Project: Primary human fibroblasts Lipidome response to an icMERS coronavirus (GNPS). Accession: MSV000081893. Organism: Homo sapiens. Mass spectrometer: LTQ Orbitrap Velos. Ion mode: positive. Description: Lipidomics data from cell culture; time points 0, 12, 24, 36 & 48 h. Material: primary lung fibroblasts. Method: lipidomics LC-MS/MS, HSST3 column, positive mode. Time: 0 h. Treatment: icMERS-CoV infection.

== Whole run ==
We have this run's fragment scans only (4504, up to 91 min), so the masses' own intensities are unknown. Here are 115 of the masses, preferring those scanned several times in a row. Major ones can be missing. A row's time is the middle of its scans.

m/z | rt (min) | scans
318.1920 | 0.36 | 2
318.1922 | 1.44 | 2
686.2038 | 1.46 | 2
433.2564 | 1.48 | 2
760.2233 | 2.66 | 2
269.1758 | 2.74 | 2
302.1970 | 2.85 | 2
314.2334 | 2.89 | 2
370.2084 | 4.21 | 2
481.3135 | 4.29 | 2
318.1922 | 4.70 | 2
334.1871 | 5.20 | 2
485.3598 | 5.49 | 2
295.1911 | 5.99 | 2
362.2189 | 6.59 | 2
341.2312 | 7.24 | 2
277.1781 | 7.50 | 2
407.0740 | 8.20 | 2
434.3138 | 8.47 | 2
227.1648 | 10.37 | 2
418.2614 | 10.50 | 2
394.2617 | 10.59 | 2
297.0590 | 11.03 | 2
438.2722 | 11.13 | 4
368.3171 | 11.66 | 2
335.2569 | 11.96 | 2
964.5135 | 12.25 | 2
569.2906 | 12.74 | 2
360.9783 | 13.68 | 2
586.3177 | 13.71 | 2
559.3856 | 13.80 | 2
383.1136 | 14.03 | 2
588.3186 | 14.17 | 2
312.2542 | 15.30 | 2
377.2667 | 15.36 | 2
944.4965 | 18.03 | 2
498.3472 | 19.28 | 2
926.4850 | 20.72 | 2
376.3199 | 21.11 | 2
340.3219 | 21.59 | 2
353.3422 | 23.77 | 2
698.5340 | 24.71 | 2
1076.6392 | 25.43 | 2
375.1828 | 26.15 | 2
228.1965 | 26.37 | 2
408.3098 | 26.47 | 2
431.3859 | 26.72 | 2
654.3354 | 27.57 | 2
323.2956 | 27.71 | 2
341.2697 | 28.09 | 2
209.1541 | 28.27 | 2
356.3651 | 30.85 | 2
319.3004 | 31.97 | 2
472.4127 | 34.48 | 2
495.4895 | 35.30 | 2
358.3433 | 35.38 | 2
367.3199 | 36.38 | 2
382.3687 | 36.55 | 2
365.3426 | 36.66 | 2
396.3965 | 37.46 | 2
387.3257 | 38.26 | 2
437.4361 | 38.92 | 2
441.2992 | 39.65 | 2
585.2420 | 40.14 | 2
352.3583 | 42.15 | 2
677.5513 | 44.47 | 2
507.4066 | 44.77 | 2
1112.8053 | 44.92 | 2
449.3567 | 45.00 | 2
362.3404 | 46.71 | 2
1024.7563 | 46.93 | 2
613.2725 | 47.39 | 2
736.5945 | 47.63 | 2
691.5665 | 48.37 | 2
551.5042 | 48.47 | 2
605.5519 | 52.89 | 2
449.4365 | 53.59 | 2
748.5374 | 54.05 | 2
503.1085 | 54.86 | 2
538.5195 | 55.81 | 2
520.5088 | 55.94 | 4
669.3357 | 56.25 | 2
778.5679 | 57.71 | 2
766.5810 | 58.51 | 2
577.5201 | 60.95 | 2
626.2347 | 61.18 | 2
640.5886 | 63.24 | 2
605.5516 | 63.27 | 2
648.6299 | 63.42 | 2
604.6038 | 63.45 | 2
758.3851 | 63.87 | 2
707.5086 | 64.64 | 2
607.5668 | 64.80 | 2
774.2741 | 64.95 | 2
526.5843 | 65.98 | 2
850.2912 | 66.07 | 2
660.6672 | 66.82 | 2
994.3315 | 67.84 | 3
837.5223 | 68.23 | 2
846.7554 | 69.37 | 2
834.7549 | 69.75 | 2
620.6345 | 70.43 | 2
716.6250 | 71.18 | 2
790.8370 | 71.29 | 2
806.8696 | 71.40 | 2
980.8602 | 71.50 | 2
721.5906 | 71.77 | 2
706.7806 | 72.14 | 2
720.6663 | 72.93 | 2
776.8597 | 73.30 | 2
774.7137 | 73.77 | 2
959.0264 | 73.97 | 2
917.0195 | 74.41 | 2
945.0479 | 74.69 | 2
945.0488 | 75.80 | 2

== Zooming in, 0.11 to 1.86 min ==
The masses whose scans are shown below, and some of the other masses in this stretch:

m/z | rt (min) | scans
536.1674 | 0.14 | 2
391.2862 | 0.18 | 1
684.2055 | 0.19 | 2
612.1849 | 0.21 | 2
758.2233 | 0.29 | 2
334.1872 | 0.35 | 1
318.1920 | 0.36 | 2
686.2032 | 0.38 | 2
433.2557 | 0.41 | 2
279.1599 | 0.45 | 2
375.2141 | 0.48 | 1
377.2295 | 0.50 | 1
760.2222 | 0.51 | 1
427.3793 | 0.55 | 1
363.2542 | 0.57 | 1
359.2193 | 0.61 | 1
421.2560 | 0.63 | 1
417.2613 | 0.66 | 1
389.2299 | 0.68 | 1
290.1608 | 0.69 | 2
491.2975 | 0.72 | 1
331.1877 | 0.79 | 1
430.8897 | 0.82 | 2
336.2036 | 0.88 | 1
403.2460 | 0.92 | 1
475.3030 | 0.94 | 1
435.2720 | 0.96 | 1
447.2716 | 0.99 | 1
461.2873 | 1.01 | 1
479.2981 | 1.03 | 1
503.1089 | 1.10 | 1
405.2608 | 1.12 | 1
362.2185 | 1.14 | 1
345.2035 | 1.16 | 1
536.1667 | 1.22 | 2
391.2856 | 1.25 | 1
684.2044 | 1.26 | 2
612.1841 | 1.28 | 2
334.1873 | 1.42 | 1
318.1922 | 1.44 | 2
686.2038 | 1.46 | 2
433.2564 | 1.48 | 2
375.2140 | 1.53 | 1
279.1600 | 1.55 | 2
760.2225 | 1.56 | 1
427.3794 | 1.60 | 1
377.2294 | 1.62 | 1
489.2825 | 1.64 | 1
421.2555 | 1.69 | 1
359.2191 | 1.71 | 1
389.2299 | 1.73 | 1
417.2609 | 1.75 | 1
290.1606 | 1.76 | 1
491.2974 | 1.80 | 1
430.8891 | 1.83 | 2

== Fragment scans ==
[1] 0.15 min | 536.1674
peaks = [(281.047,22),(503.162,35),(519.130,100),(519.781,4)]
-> Likely siloxane background ion. A better scan would help confirm this. Estimated probability 0.93.

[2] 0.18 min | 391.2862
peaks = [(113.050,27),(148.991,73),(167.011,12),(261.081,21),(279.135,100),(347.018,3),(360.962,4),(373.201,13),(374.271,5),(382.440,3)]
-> Tentative composition C24H39O4+. A better scan would help confirm this. Much of the strong signal is not assigned to this ion.

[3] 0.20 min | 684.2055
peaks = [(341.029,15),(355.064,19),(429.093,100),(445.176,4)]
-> Likely siloxane background ion. A better scan would help confirm this. Estimated probability 0.93.

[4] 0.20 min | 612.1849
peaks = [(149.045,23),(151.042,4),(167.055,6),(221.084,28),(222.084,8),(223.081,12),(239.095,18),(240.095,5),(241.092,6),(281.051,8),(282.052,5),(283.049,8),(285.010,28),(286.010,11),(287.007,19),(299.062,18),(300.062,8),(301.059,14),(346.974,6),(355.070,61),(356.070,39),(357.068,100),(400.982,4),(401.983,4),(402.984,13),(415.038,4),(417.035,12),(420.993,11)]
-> Likely siloxane background ion. A better scan would help confirm this. Estimated probability 0.92.

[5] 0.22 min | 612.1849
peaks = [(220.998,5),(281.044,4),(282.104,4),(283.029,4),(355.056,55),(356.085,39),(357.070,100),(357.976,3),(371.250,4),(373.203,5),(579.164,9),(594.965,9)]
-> Likely siloxane background ion. A better scan would help confirm this. Estimated probability 0.93.

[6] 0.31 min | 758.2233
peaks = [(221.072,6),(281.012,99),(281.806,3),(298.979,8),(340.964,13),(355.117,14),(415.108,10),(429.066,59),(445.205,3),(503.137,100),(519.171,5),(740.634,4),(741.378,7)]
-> Likely siloxane background ion. A better scan would help confirm this. Estimated probability 0.93.

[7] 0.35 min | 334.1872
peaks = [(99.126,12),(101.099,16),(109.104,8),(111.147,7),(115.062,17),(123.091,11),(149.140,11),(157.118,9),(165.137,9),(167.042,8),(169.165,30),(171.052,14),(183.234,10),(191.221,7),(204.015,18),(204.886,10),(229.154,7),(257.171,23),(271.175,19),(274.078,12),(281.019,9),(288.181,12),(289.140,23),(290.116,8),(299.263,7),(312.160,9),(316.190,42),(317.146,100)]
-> Losses from the precursor: CH2O2 to 288.181. Fragments with one fitting formula: 149.140 C5H17N4O+, 123.091 C7H11N2+. No formula scored well. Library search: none.

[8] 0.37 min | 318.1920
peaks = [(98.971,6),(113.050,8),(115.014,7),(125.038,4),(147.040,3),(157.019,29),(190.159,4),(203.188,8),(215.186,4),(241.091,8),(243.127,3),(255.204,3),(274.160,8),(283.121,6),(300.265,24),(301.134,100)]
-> The ion is C15H28NO6+. A better scan would help confirm this. Much of the strong signal is not assigned to this ion.

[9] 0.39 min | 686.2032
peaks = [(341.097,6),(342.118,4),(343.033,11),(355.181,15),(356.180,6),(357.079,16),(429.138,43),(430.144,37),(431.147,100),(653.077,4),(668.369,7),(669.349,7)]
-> Likely siloxane background ion. A better scan would help confirm this. Estimated probability 0.93.

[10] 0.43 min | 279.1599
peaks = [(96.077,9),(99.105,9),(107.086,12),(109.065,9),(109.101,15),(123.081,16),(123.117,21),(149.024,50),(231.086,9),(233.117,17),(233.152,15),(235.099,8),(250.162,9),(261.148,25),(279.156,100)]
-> The ion is C16H23O4+. Estimated probability 0.99. Class: Benzene and substituted derivatives.
Fragment ions:
  m/z 107.086 C8H11+ (loss of C8H12O4)
  m/z 109.065 C7H9O+ (loss of C9H14O3)
  m/z 109.101 C8H13+ (loss of C8H10O4)
  m/z 123.081 C8H11O+ (loss of C8H12O3)
  m/z 123.117 C9H15+ (loss of C7H8O4)
  m/z 149.024 C8H5O3+ (loss of C8H18O)
  m/z 233.117 C14H17O3+ (loss of C2H6O)
  m/z 261.148 C16H21O3+ (loss of H2O)
Chance of each structure for C16H22O4 [M+H]+:
  Octyl hydrogen phthalate, CCCCCCCCOC(=O)c1ccccc1C(=O)O, p=0.11
  Diisobutyl phthalate, CC(C)COC(=O)c1ccccc1C(=O)OCC(C)C, p=0.04
  2-Methyl butyl propyl phthalate, CCCOC(=O)c1ccccc1C(=O)OCC(C)CC, p=0.03
  Dibutyl phthalate, CCCCOC(=O)c1ccccc1C(=O)OCCCC, p=0.03
  other, p=0.79

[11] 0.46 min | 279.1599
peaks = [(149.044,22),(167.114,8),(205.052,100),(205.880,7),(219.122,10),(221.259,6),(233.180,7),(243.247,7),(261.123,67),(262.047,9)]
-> The ion is C16H23O4+. A better scan would help confirm this. Much of the strong signal is not assigned to this ion.

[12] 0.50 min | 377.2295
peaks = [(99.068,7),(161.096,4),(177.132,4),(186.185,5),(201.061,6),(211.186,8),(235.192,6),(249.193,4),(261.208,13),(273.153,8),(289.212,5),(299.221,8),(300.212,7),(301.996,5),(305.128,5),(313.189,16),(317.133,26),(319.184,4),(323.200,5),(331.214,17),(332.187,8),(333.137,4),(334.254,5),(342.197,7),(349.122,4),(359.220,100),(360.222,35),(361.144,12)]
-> Tentative composition C20H34NaO5+.

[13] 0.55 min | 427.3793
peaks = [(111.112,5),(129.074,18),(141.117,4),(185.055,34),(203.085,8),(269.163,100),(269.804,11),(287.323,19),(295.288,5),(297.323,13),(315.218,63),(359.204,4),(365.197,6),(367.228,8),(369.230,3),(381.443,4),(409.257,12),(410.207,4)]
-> Tentative composition C26H51O4+. A better scan would help confirm this. Much of the strong signal is not assigned to this ion.

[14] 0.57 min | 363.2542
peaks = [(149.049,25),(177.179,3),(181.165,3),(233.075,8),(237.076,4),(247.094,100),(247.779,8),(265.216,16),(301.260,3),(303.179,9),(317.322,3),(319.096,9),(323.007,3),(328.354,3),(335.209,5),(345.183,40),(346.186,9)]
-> The ion is C22H35O4+. A better scan would help confirm this. Much of the strong signal is not assigned to this ion.

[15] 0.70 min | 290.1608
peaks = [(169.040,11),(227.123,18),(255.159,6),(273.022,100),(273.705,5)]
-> The ion is C13H24NO6+. A better scan would help confirm this. Much of the strong signal is not assigned to this ion.

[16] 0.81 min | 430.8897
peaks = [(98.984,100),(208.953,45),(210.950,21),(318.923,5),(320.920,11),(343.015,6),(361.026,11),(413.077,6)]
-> Likely inorganic or metal-containing ion. Estimated probability 0.80.

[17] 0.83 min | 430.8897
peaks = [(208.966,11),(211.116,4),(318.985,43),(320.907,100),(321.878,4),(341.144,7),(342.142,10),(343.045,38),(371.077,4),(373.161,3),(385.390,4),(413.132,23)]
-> Likely inorganic or metal-containing ion. A better scan would help confirm this. Estimated probability 0.78.

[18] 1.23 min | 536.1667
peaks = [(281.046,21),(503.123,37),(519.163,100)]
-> Likely siloxane background ion. A better scan would help confirm this. Estimated probability 0.93.

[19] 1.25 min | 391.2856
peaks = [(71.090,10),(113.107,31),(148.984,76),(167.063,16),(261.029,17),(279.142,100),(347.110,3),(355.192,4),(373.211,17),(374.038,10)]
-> Tentative composition C24H39O4+. A better scan would help confirm this. Much of the strong signal is not assigned to this ion.

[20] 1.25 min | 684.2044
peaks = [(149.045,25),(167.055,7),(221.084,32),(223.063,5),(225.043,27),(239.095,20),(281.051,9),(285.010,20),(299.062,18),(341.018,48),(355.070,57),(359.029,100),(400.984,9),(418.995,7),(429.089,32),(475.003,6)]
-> Likely siloxane background ion. Estimated probability 0.95.

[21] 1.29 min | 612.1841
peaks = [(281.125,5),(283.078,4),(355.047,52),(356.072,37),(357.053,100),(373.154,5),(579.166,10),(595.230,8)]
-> Likely siloxane background ion. A better scan would help confirm this. Estimated probability 0.93.

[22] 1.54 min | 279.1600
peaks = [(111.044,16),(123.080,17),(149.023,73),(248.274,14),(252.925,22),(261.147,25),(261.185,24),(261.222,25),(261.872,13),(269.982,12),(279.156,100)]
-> C16H23O4+; most likely C16H22O4 as [M+H]+. No structure assigned. Estimated probability 0.77. Class: Benzene and substituted derivatives.
Fragment ions:
  m/z 111.044 C6H7O2+ (loss of C10H16O2)
  m/z 123.080 C8H11O+ (loss of C8H12O3)
  m/z 149.023 C8H5O3+ (loss of C8H18O)
  m/z 261.147 C16H21O3+ (loss of H2O)
Chance of each structure for C16H22O4 [M+H]+:
  Octyl hydrogen phthalate, CCCCCCCCOC(=O)c1ccccc1C(=O)O, p=0.13
  Diisobutyl phthalate, CC(C)COC(=O)c1ccccc1C(=O)OCC(C)C, p=0.03
  other, p=0.84

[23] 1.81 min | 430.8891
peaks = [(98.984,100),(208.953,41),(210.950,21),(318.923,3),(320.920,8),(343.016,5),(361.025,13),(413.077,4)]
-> Likely inorganic or metal-containing ion. Estimated probability 0.80.

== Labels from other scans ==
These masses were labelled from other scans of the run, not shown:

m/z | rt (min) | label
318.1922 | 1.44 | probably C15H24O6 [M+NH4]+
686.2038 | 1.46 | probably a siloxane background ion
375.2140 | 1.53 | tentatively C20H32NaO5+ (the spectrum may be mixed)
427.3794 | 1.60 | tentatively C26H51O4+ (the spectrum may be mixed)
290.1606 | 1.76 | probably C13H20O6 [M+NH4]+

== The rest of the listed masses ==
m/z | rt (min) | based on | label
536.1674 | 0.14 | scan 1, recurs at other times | probably a siloxane background ion (perhaps background, or a peak's tail)
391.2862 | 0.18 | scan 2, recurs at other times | tentatively C24H39O4+ (the spectrum may be mixed) (perhaps background, or a peak's tail)
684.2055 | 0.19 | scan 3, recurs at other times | probably a siloxane background ion (perhaps background, or a peak's tail)
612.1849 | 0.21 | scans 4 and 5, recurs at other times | probably a siloxane background ion (perhaps background, or a peak's tail)
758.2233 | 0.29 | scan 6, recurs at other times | probably a siloxane background ion (perhaps background, or a peak's tail)
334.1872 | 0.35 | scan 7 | unknown
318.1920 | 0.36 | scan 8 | probably C15H28NO6+ (the spectrum may be mixed)
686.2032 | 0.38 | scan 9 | probably a siloxane background ion
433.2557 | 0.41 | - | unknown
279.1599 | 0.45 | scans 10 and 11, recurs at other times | C16H23O4+ (perhaps background, or a peak's tail)
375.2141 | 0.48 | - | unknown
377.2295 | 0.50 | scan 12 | tentatively C20H34NaO5+
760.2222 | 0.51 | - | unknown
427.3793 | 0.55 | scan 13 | tentatively C26H51O4+ (the spectrum may be mixed)
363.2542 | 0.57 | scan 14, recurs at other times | probably C22H35O4+ (the spectrum may be mixed) (perhaps background, or a peak's tail)
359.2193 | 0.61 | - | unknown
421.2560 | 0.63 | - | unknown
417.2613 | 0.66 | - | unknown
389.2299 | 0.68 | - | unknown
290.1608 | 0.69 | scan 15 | probably C13H24NO6+ (the spectrum may be mixed)
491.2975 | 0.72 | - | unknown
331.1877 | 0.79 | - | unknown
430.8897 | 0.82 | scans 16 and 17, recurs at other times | probably an inorganic or metal-containing ion (perhaps background, or a peak's tail)
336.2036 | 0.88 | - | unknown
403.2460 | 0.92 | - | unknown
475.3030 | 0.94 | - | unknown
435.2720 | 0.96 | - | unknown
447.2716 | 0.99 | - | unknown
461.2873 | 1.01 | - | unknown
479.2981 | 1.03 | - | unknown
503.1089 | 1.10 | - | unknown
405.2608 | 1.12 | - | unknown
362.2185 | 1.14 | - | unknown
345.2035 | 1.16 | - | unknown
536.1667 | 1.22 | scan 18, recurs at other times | probably a siloxane background ion (perhaps background, or a peak's tail)
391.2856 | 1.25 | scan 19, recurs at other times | tentatively C24H39O4+ (the spectrum may be mixed) (perhaps background, or a peak's tail)
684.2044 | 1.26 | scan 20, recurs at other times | probably a siloxane background ion (perhaps background, or a peak's tail)
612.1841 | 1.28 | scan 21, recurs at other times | probably a siloxane background ion (perhaps background, or a peak's tail)
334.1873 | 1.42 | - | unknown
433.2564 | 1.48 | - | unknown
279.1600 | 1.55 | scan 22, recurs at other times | probably C16H22O4 [M+H]+ (perhaps background, or a peak's tail)
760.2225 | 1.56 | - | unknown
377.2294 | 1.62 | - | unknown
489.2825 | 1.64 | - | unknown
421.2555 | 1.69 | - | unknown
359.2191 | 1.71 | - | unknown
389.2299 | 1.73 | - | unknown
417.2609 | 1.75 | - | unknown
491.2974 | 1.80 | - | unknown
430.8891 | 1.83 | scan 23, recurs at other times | probably an inorganic or metal-containing ion (perhaps background, or a peak's tail)